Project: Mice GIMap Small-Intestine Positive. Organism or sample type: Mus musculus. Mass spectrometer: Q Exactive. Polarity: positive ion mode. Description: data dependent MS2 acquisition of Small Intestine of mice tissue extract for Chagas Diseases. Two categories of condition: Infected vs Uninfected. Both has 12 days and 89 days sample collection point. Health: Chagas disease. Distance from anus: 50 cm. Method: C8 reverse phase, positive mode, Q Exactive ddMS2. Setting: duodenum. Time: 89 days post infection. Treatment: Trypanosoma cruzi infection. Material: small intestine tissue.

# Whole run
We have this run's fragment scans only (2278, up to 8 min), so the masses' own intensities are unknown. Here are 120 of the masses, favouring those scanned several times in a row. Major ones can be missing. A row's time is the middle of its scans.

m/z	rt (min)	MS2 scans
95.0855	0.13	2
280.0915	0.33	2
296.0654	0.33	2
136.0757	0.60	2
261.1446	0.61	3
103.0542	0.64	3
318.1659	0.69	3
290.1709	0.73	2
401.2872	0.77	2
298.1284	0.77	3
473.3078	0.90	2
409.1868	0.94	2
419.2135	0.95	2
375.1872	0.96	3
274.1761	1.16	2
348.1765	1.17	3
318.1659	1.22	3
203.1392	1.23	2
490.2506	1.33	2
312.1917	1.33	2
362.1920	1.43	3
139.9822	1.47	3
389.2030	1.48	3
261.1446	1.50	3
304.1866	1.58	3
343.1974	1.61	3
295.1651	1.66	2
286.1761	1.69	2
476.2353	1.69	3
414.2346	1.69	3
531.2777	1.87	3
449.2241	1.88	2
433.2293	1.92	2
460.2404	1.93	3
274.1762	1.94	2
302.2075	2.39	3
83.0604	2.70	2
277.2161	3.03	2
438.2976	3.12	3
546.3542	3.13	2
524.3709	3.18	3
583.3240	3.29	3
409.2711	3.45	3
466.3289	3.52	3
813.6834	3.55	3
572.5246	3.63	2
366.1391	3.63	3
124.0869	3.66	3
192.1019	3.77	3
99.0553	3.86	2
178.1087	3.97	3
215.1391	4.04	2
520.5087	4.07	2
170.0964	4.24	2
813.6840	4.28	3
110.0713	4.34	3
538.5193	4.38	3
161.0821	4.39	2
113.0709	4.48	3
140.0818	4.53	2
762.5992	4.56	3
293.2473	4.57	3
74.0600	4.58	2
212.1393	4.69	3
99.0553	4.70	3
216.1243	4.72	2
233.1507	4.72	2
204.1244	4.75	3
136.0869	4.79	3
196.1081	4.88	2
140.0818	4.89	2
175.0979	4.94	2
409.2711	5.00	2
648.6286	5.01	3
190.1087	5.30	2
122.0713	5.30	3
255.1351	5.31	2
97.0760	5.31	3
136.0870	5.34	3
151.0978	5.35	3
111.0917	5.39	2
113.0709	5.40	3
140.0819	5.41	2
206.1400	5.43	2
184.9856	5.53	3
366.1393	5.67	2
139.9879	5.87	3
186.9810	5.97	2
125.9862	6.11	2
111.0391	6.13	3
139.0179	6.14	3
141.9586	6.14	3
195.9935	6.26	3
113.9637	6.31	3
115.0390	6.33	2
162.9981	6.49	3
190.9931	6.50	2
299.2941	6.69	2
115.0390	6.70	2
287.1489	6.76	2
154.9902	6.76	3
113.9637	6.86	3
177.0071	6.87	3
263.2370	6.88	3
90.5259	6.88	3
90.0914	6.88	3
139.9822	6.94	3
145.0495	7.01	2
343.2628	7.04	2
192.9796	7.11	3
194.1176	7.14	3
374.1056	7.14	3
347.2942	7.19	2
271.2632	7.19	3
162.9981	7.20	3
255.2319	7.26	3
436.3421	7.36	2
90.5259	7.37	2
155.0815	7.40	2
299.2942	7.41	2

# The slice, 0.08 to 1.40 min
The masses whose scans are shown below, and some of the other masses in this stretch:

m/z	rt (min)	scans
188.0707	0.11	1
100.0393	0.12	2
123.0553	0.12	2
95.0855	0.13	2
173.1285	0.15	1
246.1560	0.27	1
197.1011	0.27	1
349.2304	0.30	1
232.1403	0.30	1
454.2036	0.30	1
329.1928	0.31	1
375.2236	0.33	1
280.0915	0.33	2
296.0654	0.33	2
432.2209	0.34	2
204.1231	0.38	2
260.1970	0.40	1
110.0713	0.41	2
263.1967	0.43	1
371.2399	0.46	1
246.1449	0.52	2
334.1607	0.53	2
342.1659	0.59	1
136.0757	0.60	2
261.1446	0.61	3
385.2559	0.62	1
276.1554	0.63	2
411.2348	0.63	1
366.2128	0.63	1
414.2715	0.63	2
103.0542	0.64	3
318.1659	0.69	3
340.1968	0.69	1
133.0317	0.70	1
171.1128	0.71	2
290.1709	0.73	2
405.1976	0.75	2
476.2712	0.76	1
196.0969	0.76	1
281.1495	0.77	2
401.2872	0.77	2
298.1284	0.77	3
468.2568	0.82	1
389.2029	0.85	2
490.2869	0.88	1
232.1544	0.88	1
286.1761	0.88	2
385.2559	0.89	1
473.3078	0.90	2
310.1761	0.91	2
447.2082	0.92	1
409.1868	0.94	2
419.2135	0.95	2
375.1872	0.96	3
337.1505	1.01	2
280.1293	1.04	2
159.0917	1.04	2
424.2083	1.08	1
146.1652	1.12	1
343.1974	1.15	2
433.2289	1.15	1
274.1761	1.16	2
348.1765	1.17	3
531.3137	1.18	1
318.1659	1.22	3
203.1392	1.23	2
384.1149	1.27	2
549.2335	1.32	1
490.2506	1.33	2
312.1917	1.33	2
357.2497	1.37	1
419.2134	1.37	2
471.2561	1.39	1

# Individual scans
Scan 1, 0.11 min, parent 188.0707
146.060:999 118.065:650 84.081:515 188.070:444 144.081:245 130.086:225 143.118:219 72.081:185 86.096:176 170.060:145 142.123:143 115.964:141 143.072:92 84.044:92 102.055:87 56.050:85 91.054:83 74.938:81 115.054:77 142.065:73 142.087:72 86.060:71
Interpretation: The ion is C11H10NO2+. (p = 1.00).
Peaks:
- 56.050 C3H6N+
- 84.044 C4H6NO+
- 91.054 C7H7+
- 115.054 C9H7+
- 118.065 C8H8N+
- 142.065 C10H8N+
- 144.081 C10H10N+
- 146.060 C9H8NO+
- 170.060 C11H8NO+
- 188.070 C11H10NO2+ (precursor)

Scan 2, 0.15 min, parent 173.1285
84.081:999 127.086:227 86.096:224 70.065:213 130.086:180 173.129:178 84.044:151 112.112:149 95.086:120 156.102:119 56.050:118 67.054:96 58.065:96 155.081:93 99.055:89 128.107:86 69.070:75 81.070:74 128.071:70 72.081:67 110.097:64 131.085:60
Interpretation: The ion is C8H17N2O2+. (p = 0.99).
Chance of each structure for C8H16N2O2 [M+H]+:
- CC(=O)C(=O)NCCCCCN (in silico) (0.11)
- CCC(=O)C(=O)NCCCCN (in silico) (0.03)
- 4,8-diaminooctane-2,3-dione, CC(=O)C(=O)C(N)CCCCN (0.03)
- something else (0.83)
Peaks:
- 56.050 C3H6N+
- 58.065 C3H8N+
- 67.054 C5H7+
- 69.070 C5H9+
- 70.065 C4H8N+
- 72.081 C4H10N+
- 81.070 C6H9+
- 84.044 C4H6NO+
- 84.081 C5H10N+
- 86.096 C5H12N+
- 95.086 C7H11+
- 99.055 C4H7N2O+
- 110.097 C7H12N+
- 112.112 C7H14N+
- 127.086 C6H11N2O+
- 128.071 C6H10NO2+
- 128.107 C7H14NO+
- 130.086 C6H12NO2+
- 156.102 C8H14NO2+
- 173.129 C8H17N2O2+ (precursor)

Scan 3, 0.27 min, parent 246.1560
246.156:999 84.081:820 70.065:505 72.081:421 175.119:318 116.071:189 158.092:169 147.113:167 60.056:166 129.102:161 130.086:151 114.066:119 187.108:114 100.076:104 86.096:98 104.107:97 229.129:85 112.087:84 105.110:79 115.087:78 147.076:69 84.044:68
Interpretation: Likely formula C9H19N5O3 ([M+H]+, ion C9H20N5O3+). (p = 0.96). Class: Carboxylic acids and derivatives.
Chance of each structure for C9H19N5O3 [M+H]+:
- alanylarginine, CC(N)C(=O)NC(CCCN=C(N)N)C(=O)O (0.22)
- Arginylalanine, CC(NC(=O)C(N)CCCNC(=N)N)C(=O)O (0.13)
- something else (0.65)
Peaks:
- 70.065 C4H8N+
- 72.081 C4H10N+
- 84.044 C4H6NO+
- 84.081 C5H10N+
- 86.096 C5H12N+
- 100.076 C5H10NO+
- 104.107 C5H14NO+
- 112.087 C5H10N3+
- 114.066 C4H8N3O+
- 115.087 C5H11N2O+
- 116.071 C5H10NO2+
- 129.102 C6H13N2O+
- 130.086 C6H12NO2+
- 147.076 C5H11N2O3+
- 147.113 C6H15N2O2+
- 158.092 C6H12N3O2+
- 175.119 C6H15N4O2+
- 187.108 C8H15N2O3+
- 229.129 C9H17N4O3+
- 246.156 C9H20N5O3+ (precursor)

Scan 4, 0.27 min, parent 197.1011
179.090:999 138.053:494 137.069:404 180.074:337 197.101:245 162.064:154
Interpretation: Putatively Arginine (C6H14N4O2, [M+Na]+): N=C(N)NCCCC(N)C(=O)O.
Peaks:
- 137.069 C5H10N2NaO+
- 138.053 C5H9NNaO2+
- 179.090 C6H12N4NaO+
- 180.074 C6H11N3NaO2+
- 197.101 C6H14N4NaO2+ (precursor)

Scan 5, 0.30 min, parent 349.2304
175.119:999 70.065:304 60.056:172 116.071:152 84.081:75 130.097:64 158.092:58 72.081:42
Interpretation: Appears at about the same time as scan 4, and together they fit one molecule, C6H14N4O2, as [M+Na]+ there and [2M+H]+ here. So this ion is probably C12H29N8O4+.
Peaks:
- 70.065 C4H8N+
- 72.081 C4H10N+
- 84.081 C5H10N+
- 116.071 C5H10NO2+
- 130.097 C5H12N3O+
- 158.092 C6H12N3O2+
- 175.119 C6H15N4O2+

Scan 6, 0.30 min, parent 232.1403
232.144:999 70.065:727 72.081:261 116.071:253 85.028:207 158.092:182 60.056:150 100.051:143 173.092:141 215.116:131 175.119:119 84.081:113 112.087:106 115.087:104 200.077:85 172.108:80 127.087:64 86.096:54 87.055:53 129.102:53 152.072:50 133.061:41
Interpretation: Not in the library, but it fragments like 2-(2-amino-5-carbamimidamidopentanamido)-3-methylpentanoic acid (CCC(C)C(NC(=O)C(N)CCCN=C(N)N)C(=O)O) offset by -56.0626 = -C4H8. Ion C8H18N5O3+, neutral C8H17N5O3. Treat the relationship as a lead only.
Peaks:
- 70.065 C4H8N+
- 72.081 C4H10N+
- 84.081 C5H10N+
- 86.096 C5H12N+
- 100.051 C3H6N3O+
- 112.087 C5H10N3+
- 115.087 C5H11N2O+
- 116.071 C5H10NO2+
- 127.087 C6H11N2O+
- 129.102 C6H13N2O+
- 158.092 C6H12N3O2+
- 172.108 C7H14N3O2+
- 173.092 C7H13N2O3+
- 175.119 C6H15N4O2+

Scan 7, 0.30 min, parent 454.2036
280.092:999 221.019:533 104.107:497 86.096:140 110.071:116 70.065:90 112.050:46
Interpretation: Small ions: 110.071 C5H8N3+, 104.107 C5H14NO+, 86.096 C5H12N+, 70.065 C4H8N+. Often a marker: 104.107 (choline); isomers are possible.

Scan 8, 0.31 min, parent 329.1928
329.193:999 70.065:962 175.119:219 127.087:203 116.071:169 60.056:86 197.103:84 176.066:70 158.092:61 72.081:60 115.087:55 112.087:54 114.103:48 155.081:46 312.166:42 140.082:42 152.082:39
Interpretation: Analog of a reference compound (CCC(C)C(N)C(=O)N1CCCC1C(=O)NC(CCCN=C(N)N)C(=O)O); mass difference -56.0626, -C4H8. Formula C13H24N6O4, [M+H]+. The scaffold is a hypothesis.
Peaks:
- 70.065 C4H8N+
- 72.081 C4H10N+
- 112.087 C5H10N3+
- 114.103 C5H12N3+
- 115.087 C5H11N2O+
- 116.071 C5H10NO2+
- 127.087 C6H11N2O+
- 140.082 C6H10N3O+
- 155.081 C7H11N2O2+
- 158.092 C6H12N3O2+
- 175.119 C6H15N4O2+
- 312.166 C13H22N5O4+
- 329.193 C13H25N6O4+ (precursor)

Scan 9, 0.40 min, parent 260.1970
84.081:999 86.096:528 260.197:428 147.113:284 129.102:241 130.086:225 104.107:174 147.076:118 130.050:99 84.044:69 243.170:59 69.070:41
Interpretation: H-Lys-Leu-OH, CC(C)CC(NC(=O)C(N)CCCCN)C(=O)O or a close isomer (C12H25N3O3, [M+H]+). (p = 0.91).
Chance of each structure for C12H25N3O3 [M+H]+:
- H-Lys-Leu-OH, CC(C)CC(NC(=O)C(N)CCCCN)C(=O)O (0.47)
- Lysyl-Isoleucine, CCC(C)C(NC(=O)C(N)CCCCN)C(=O)O (0.04)
- something else (0.49)
Peaks:
- 69.070 C5H9+
- 84.044 C4H6NO+
- 84.081 C5H10N+
- 86.096 C5H12N+
- 104.107 C5H14NO+
- 129.102 C6H13N2O+
- 130.050 C5H8NO3+
- 130.086 C6H12NO2+
- 147.076 C5H11N2O3+
- 147.113 C6H15N2O2+
- 243.170 C12H23N2O3+
- 260.197 C12H26N3O3+ (precursor)

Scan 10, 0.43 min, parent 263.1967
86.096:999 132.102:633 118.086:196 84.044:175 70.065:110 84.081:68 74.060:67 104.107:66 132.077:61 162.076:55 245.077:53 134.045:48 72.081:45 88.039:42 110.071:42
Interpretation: The ion is C12H27N2O4+. (p = 1.00). Class: Carboxylic acids and derivatives.
Peaks:
- 70.065 C4H8N+
- 72.081 C4H10N+
- 74.060 C3H8NO+
- 84.044 C4H6NO+
- 84.081 C5H10N+
- 86.096 C5H12N+
- 88.039 C3H6NO2+
- 104.107 C5H14NO+
- 118.086 C5H12NO2+
- 132.102 C6H14NO2+
- 134.045 C4H8NO4+
- 162.076 C6H12NO4+

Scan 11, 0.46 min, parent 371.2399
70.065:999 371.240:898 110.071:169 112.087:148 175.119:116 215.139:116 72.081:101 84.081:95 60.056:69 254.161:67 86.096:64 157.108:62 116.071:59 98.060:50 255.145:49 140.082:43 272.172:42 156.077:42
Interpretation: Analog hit: a known compound | CCC(C)C(N)C(=O)N1CCCC1C(=O)NC(CCCN=C(N)N)C(=O)O | [M+H]+ | delta -14.0157 | -CH2. Formula C16H30N6O4, [M+H]+. Treat the relationship as a lead only.
Peaks:
- 70.065 C4H8N+
- 72.081 C4H10N+
- 84.081 C5H10N+
- 86.096 C5H12N+
- 98.060 C5H8NO+
- 110.071 C5H8N3+
- 112.087 C5H10N3+
- 116.071 C5H10NO2+
- 140.082 C6H10N3O+
- 157.108 C6H13N4O+
- 175.119 C6H15N4O2+
- 215.139 C10H19N2O3+
- 254.161 C11H20N5O2+
- 255.145 C11H19N4O3+
- 272.172 C11H22N5O3+
- 371.240 C16H31N6O4+ (precursor)

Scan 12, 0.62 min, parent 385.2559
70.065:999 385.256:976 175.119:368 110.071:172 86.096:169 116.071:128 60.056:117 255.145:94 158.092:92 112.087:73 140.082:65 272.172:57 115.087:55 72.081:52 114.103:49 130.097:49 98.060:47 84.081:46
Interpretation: [M+H]+ of C17H32N6O4; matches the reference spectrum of CCC(C)C(N)C(=O)N1CCCC1C(=O)NC(CCCN=C(N)N)C(=O)O. Regioisomers cannot be ruled out by MS2.
Peaks:
- 70.065 C4H8N+
- 72.081 C4H10N+
- 84.081 C5H10N+
- 86.096 C5H12N+
- 98.060 C5H8NO+
- 110.071 C5H8N3+
- 112.087 C5H10N3+
- 114.103 C5H12N3+
- 115.087 C5H11N2O+
- 116.071 C5H10NO2+
- 130.097 C5H12N3O+
- 140.082 C6H10N3O+
- 158.092 C6H12N3O2+
- 175.119 C6H15N4O2+
- 255.145 C11H19N4O3+
- 272.172 C11H22N5O3+
- 385.256 C17H33N6O4+ (precursor)

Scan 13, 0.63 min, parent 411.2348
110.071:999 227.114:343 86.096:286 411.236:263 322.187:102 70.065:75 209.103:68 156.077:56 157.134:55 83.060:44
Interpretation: Likely formula C18H30N6O5 ([M+H]+, ion C18H31N6O5+). (p = 0.98).
Chance of each structure for C18H30N6O5 [M+H]+:
- CCC(C)C(NC(=O)C(C)N)C(=O)NC(Cc1cnc[nH]1)C(=O)NC(C)C(=O)O (in silico) (0.08)
- CC(C)CC(NC(=O)C(C)N)C(=O)NC(Cc1cnc[nH]1)C(=O)NC(C)C(=O)O (in silico) (0.05)
- something else (0.87)
Peaks:
- 70.065 C4H8N+
- 83.060 C4H7N2+
- 86.096 C5H12N+
- 110.071 C5H8N3+
- 156.077 C6H10N3O2+
- 157.134 C8H17N2O+
- 209.103 C9H13N4O2+
- 227.114 C9H15N4O3+
- 322.187 C15H24N5O3+
- 411.236 C18H31N6O5+ (precursor)

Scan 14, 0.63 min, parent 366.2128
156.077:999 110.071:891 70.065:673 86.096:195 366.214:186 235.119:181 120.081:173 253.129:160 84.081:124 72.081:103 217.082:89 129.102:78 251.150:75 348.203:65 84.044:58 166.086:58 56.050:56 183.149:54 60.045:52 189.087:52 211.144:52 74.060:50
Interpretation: Likely formula C17H27N5O4 ([M+H]+, ion C17H28N5O4+). (p = 0.97).
Chance of each structure for C17H27N5O4 [M+H]+:
- CC(C)CC(N)C(=O)N1CCCC1C(=O)NC(Cc1cnc[nH]1)C(=O)O (0.49)
- CCC(C)C(N)C(=O)N1CCCC1C(=O)NC(Cc1cnc[nH]1)C(=O)O (0.06)
- something else (0.45)
Peaks:
- 56.050 C3H6N+
- 60.045 C2H6NO+
- 70.065 C4H8N+
- 72.081 C4H10N+
- 74.060 C3H8NO+
- 84.044 C4H6NO+
- 84.081 C5H10N+
- 86.096 C5H12N+
- 110.071 C5H8N3+
- 120.081 C8H10N+
- 129.102 C6H13N2O+
- 156.077 C6H10N3O2+
- 166.086 C9H12NO2+
- 183.149 C10H19N2O+
- 189.087 C7H13N2O4+
- 211.144 C11H19N2O2+
- 235.119 C11H15N4O2+
- 251.150 C12H19N4O2+
- 253.129 C11H17N4O3+
- 348.203 C17H26N5O3+
- 366.214 C17H28N5O4+ (precursor)

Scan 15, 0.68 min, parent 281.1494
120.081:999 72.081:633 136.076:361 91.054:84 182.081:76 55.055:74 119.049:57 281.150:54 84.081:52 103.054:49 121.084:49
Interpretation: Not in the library, but it fragments like Valylphenylalanine (CC(C)C(N)C(=O)NC(Cc1ccccc1)C(=O)O) offset by +15.9949 = +O. Likely C14H20N2O4, observed as [M+H]+. Likely change: an extra oxygen (hydroxylated or oxidized form). Treat the relationship as a lead only.
Peaks:
- 72.081 C4H10N+
- 91.054 C7H7+
- 103.054 C8H7+
- 119.049 C8H7O+
- 120.081 C8H10N+
- 136.076 C8H10NO+
- 182.081 C9H12NO3+
- 281.150 C14H21N2O4+ (precursor)

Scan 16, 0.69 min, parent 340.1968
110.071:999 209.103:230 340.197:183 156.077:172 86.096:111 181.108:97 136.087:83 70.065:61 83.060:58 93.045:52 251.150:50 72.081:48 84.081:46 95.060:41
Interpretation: Likely formula C15H25N5O4 ([M+H]+, ion C15H26N5O4+). (p = 0.96).
Chance of each structure for C15H25N5O4 [M+H]+:
- CCC(C)C(N)C(=O)NC(Cc1cnc[nH]1)C(=O)NC(C)C(=O)O (0.46)
- CC(C)CC(N)C(=O)NC(Cc1cnc[nH]1)C(=O)NC(C)C(=O)O (0.04)
- something else (0.50)
Peaks:
- 70.065 C4H8N+
- 72.081 C4H10N+
- 83.060 C4H7N2+
- 84.081 C5H10N+
- 86.096 C5H12N+
- 93.045 C5H5N2+
- 95.060 C5H7N2+
- 110.071 C5H8N3+
- 136.087 C7H10N3+
- 156.077 C6H10N3O2+
- 181.108 C8H13N4O+
- 209.103 C9H13N4O2+
- 251.150 C12H19N4O2+
- 340.197 C15H26N5O4+ (precursor)

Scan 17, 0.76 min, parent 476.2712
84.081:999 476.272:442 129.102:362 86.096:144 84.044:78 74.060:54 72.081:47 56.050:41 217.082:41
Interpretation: The ion is C20H38N5O8+. (p = 0.96).
Peaks:
- 56.050 C3H6N+
- 72.081 C4H10N+
- 74.060 C3H8NO+
- 84.044 C4H6NO+
- 84.081 C5H10N+
- 86.096 C5H12N+
- 129.102 C6H13N2O+
- 217.082 C8H13N2O5+
- 476.272 C20H38N5O8+ (precursor)

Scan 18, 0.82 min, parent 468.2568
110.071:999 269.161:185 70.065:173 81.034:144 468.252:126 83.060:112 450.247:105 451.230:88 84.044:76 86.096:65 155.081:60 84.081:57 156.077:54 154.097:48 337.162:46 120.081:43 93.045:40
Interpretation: Neutral losses: H2O to 450.247. Small ions: 156.077 C6H10N3O2+, 155.081 C7H11N2O2+, 110.071 C5H8N3+, 86.096 C5H12N+, 84.081 C5H10N+, 84.044 C4H6NO+, 83.060 C4H7N2+, 81.034 C5H5O+, 70.065 C4H8N+. Often a marker: 110.071 (histidine immonium), 70.065 (proline immonium); isomers are possible.

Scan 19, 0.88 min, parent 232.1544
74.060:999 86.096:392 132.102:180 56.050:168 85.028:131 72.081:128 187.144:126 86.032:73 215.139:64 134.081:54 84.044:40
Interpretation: The ion is C11H22NO4+. (p = 1.00).
Peaks:
- 56.050 C3H6N+
- 72.081 C4H10N+
- 74.060 C3H8NO+
- 84.044 C4H6NO+
- 85.028 C4H5O2+
- 86.096 C5H12N+
- 132.102 C6H14NO2+
- 134.081 C5H12NO3+

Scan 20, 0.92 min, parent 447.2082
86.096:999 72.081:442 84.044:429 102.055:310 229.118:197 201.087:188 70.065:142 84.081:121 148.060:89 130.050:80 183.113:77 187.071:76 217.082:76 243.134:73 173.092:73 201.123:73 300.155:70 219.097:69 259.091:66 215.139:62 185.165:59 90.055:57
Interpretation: Likely formula C18H30N4O9 ([M+H]+, ion C18H31N4O9+). (p = 0.91). Class: Polypeptides.
Peaks:
- 70.065 C4H8N+
- 72.081 C4H10N+
- 84.044 C4H6NO+
- 84.081 C5H10N+
- 86.096 C5H12N+
- 90.055 C3H8NO2+
- 102.055 C4H8NO2+
- 130.050 C5H8NO3+
- 148.060 C5H10NO4+
- 173.092 C7H13N2O3+
- 183.113 C9H15N2O2+
- 185.165 C10H21N2O+
- 187.071 C7H11N2O4+
- 201.087 C8H13N2O4+
- 201.123 C9H17N2O3+
- 215.139 C10H19N2O3+
- 217.082 C8H13N2O5+
- 219.097 C8H15N2O5+
- 229.118 C10H17N2O4+
- 243.134 C11H19N2O4+
- 300.155 C13H22N3O5+

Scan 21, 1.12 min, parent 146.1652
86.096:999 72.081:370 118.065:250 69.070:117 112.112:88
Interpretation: Likely formula C7H19N3 ([M+H]+, ion C7H20N3+). (p = 1.00).
Peaks:
- 69.070 C5H9+
- 72.081 C4H10N+
- 86.096 C5H12N+

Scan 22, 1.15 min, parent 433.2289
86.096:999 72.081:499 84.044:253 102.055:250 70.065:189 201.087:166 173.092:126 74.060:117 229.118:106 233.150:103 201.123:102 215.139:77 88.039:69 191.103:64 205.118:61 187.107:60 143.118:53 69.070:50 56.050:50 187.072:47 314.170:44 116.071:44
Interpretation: Likely formula C18H32N4O8 ([M+H]+, ion C18H33N4O8+). (p = 0.94).
Peaks:
- 56.050 C3H6N+
- 69.070 C5H9+
- 70.065 C4H8N+
- 72.081 C4H10N+
- 74.060 C3H8NO+
- 84.044 C4H6NO+
- 86.096 C5H12N+
- 88.039 C3H6NO2+
- 102.055 C4H8NO2+
- 116.071 C5H10NO2+
- 143.118 C7H15N2O+
- 173.092 C7H13N2O3+
- 187.072 C7H11N2O4+
- 187.107 C8H15N2O3+
- 191.103 C7H15N2O4+
- 201.087 C8H13N2O4+
- 201.123 C9H17N2O3+
- 205.118 C8H17N2O4+
- 215.139 C10H19N2O3+
- 229.118 C10H17N2O4+
- 233.150 C10H21N2O4+
- 314.170 C14H24N3O5+

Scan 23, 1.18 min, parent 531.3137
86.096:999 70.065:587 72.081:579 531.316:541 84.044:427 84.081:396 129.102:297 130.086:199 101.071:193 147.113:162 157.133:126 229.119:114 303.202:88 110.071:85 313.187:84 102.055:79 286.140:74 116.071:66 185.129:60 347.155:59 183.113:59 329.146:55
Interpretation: Likely formula C23H42N6O8 ([M+H]+, ion C23H43N6O8+). (p = 0.96).
Peaks:
- 70.065 C4H8N+
- 72.081 C4H10N+
- 84.044 C4H6NO+
- 84.081 C5H10N+
- 86.096 C5H12N+
- 101.071 C4H9N2O+
- 102.055 C4H8NO2+
- 110.071 C5H8N3+
- 116.071 C5H10NO2+
- 129.102 C6H13N2O+
- 130.086 C6H12NO2+
- 147.113 C6H15N2O2+
- 157.133 C8H17N2O+
- 183.113 C9H15N2O2+
- 185.129 C9H17N2O2+
- 229.119 C10H17N2O4+
- 286.140 C12H20N3O5+
- 303.202 C13H27N4O4+
- 313.187 C14H25N4O4+
- 329.146 C13H21N4O6+
- 531.316 C23H43N6O8+ (precursor)

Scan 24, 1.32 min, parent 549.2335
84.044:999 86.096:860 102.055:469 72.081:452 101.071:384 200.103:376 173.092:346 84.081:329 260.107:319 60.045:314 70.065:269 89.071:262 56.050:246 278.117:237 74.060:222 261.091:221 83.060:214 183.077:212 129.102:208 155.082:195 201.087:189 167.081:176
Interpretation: Likely formula C21H36N6O9S ([M+H]+, ion C21H37N6O9S+). (p = 0.99).
Peaks:
- 56.050 C3H6N+
- 60.045 C2H6NO+
- 70.065 C4H8N+
- 72.081 C4H10N+
- 74.060 C3H8NO+
- 83.060 C4H7N2+
- 84.044 C4H6NO+
- 84.081 C5H10N+
- 86.096 C5H12N+
- 89.071 C3H9N2O+
- 101.071 C4H9N2O+
- 102.055 C4H8NO2+
- 129.102 C6H13N2O+
- 155.082 C7H11N2O2+
- 167.081 C8H11N2O2+
- 173.092 C7H13N2O3+
- 183.077 C8H11N2O3+
- 200.103 C8H14N3O3+
- 201.087 C8H13N2O4+

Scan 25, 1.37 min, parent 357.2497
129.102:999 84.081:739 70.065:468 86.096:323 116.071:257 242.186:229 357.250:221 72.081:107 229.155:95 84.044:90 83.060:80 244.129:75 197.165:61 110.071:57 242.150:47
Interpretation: [M+H]+ of C17H32N4O4; a weak lead is Lys-Leu-Pro, CC(C)CC(NC(=O)C(N)CCCCN)C(=O)N1CCCC1C(=O)O or something close to it. (p = 0.51).
Chance of each structure for C17H32N4O4 [M+H]+:
- Lys-Leu-Pro, CC(C)CC(NC(=O)C(N)CCCCN)C(=O)N1CCCC1C(=O)O (0.15)
- Lys-Ile-Pro, CCC(C)C(NC(=O)C(N)CCCCN)C(=O)N1CCCC1C(=O)O (0.15)
- something else (0.70)
Peaks:
- 70.065 C4H8N+
- 72.081 C4H10N+
- 83.060 C4H7N2+
- 84.044 C4H6NO+
- 84.081 C5H10N+
- 86.096 C5H12N+
- 110.071 C5H8N3+
- 116.071 C5H10NO2+
- 129.102 C6H13N2O+
- 197.165 C11H21N2O+
- 229.155 C11H21N2O3+
- 242.150 C11H20N3O3+
- 242.186 C12H24N3O2+
- 244.129 C10H18N3O4+
- 357.250 C17H33N4O4+ (precursor)

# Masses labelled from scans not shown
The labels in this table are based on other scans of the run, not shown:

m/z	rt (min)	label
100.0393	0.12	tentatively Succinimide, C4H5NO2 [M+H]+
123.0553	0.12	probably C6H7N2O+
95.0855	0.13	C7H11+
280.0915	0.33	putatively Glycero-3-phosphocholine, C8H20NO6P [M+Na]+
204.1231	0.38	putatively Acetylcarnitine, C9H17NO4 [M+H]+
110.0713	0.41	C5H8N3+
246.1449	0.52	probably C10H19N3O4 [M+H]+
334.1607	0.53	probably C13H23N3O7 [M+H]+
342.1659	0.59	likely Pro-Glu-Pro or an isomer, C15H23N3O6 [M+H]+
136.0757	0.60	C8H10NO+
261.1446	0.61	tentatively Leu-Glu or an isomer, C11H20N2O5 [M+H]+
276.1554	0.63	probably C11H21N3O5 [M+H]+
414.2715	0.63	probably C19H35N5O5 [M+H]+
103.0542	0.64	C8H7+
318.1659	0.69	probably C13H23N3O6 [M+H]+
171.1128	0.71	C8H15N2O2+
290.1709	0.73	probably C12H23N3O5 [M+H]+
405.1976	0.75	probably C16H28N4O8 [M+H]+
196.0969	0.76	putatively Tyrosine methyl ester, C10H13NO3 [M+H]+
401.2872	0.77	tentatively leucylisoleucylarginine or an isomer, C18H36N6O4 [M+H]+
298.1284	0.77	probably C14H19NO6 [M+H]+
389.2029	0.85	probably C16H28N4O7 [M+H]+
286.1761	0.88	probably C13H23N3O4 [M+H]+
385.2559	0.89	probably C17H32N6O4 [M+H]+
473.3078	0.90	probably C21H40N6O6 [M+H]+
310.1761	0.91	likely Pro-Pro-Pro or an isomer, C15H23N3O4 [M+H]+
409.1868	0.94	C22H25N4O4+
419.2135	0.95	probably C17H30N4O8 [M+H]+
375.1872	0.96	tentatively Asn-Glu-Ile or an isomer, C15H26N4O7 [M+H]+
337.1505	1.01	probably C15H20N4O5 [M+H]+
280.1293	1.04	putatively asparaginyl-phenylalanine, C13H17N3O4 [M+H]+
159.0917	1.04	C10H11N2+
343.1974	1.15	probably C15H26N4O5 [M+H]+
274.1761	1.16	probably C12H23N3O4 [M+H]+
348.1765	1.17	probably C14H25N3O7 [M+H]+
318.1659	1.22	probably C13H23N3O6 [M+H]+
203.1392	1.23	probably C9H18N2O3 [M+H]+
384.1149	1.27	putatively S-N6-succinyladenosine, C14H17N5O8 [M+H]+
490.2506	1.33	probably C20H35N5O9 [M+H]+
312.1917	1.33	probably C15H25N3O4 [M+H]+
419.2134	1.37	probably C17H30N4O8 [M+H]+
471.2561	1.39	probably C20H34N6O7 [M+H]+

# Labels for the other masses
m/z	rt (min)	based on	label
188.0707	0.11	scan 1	C11H10NO2+
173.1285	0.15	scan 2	C8H17N2O2+
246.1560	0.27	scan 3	probably C9H19N5O3 [M+H]+
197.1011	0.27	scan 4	putatively Arginine, C6H14N4O2 [M+Na]+
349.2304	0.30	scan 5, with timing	probably [2M+H]+ of the molecule that gives 197.1011 (putatively Arginine)
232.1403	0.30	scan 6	C8H18N5O3+
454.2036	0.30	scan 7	no label
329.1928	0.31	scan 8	probably C13H24N6O4 [M+H]+
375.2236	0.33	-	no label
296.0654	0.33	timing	probably [M+K]+ of the molecule that gives 280.0915 (putatively Glycero-3-phosphocholine)
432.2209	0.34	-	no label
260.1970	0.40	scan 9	H-Lys-Leu-OH or an isomer, C12H25N3O3 [M+H]+
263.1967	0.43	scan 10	C12H27N2O4+
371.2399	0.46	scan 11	probably C16H30N6O4 [M+H]+
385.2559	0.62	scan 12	putatively CCC(C)C(N)C(=O)N1CCCC1C(=O)NC(CCCN=C(N)N)C(=O)O or an isomer, C17H32N6O4 [M+H]+
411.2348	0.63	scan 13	probably C18H30N6O5 [M+H]+
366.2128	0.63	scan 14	probably C17H27N5O4 [M+H]+
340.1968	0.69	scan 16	probably C15H25N5O4 [M+H]+
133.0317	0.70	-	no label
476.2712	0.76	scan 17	C20H38N5O8+
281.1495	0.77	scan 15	probably C14H20N2O4 [M+H]+
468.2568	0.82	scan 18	no label
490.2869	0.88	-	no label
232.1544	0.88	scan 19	C11H22NO4+
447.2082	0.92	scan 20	probably C18H30N4O9 [M+H]+
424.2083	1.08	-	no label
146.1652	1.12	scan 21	probably C7H19N3 [M+H]+
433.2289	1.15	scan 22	probably C18H32N4O8 [M+H]+
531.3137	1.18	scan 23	probably C23H42N6O8 [M+H]+
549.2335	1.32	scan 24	probably C21H36N6O9S [M+H]+
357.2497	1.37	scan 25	tentatively Lys-Leu-Pro or an isomer, C17H32N4O4 [M+H]+

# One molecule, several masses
- At 0.27 min, 2 masses probably come from one molecule, putatively Arginine (C6H14N4O2): 197.1011 [M+Na]+ and 349.2304 [2M+H]+.
- At 0.33 min, 2 masses probably come from one molecule, putatively Glycero-3-phosphocholine (C8H20NO6P): 280.0915 [M+Na]+ and 296.0654 [M+K]+.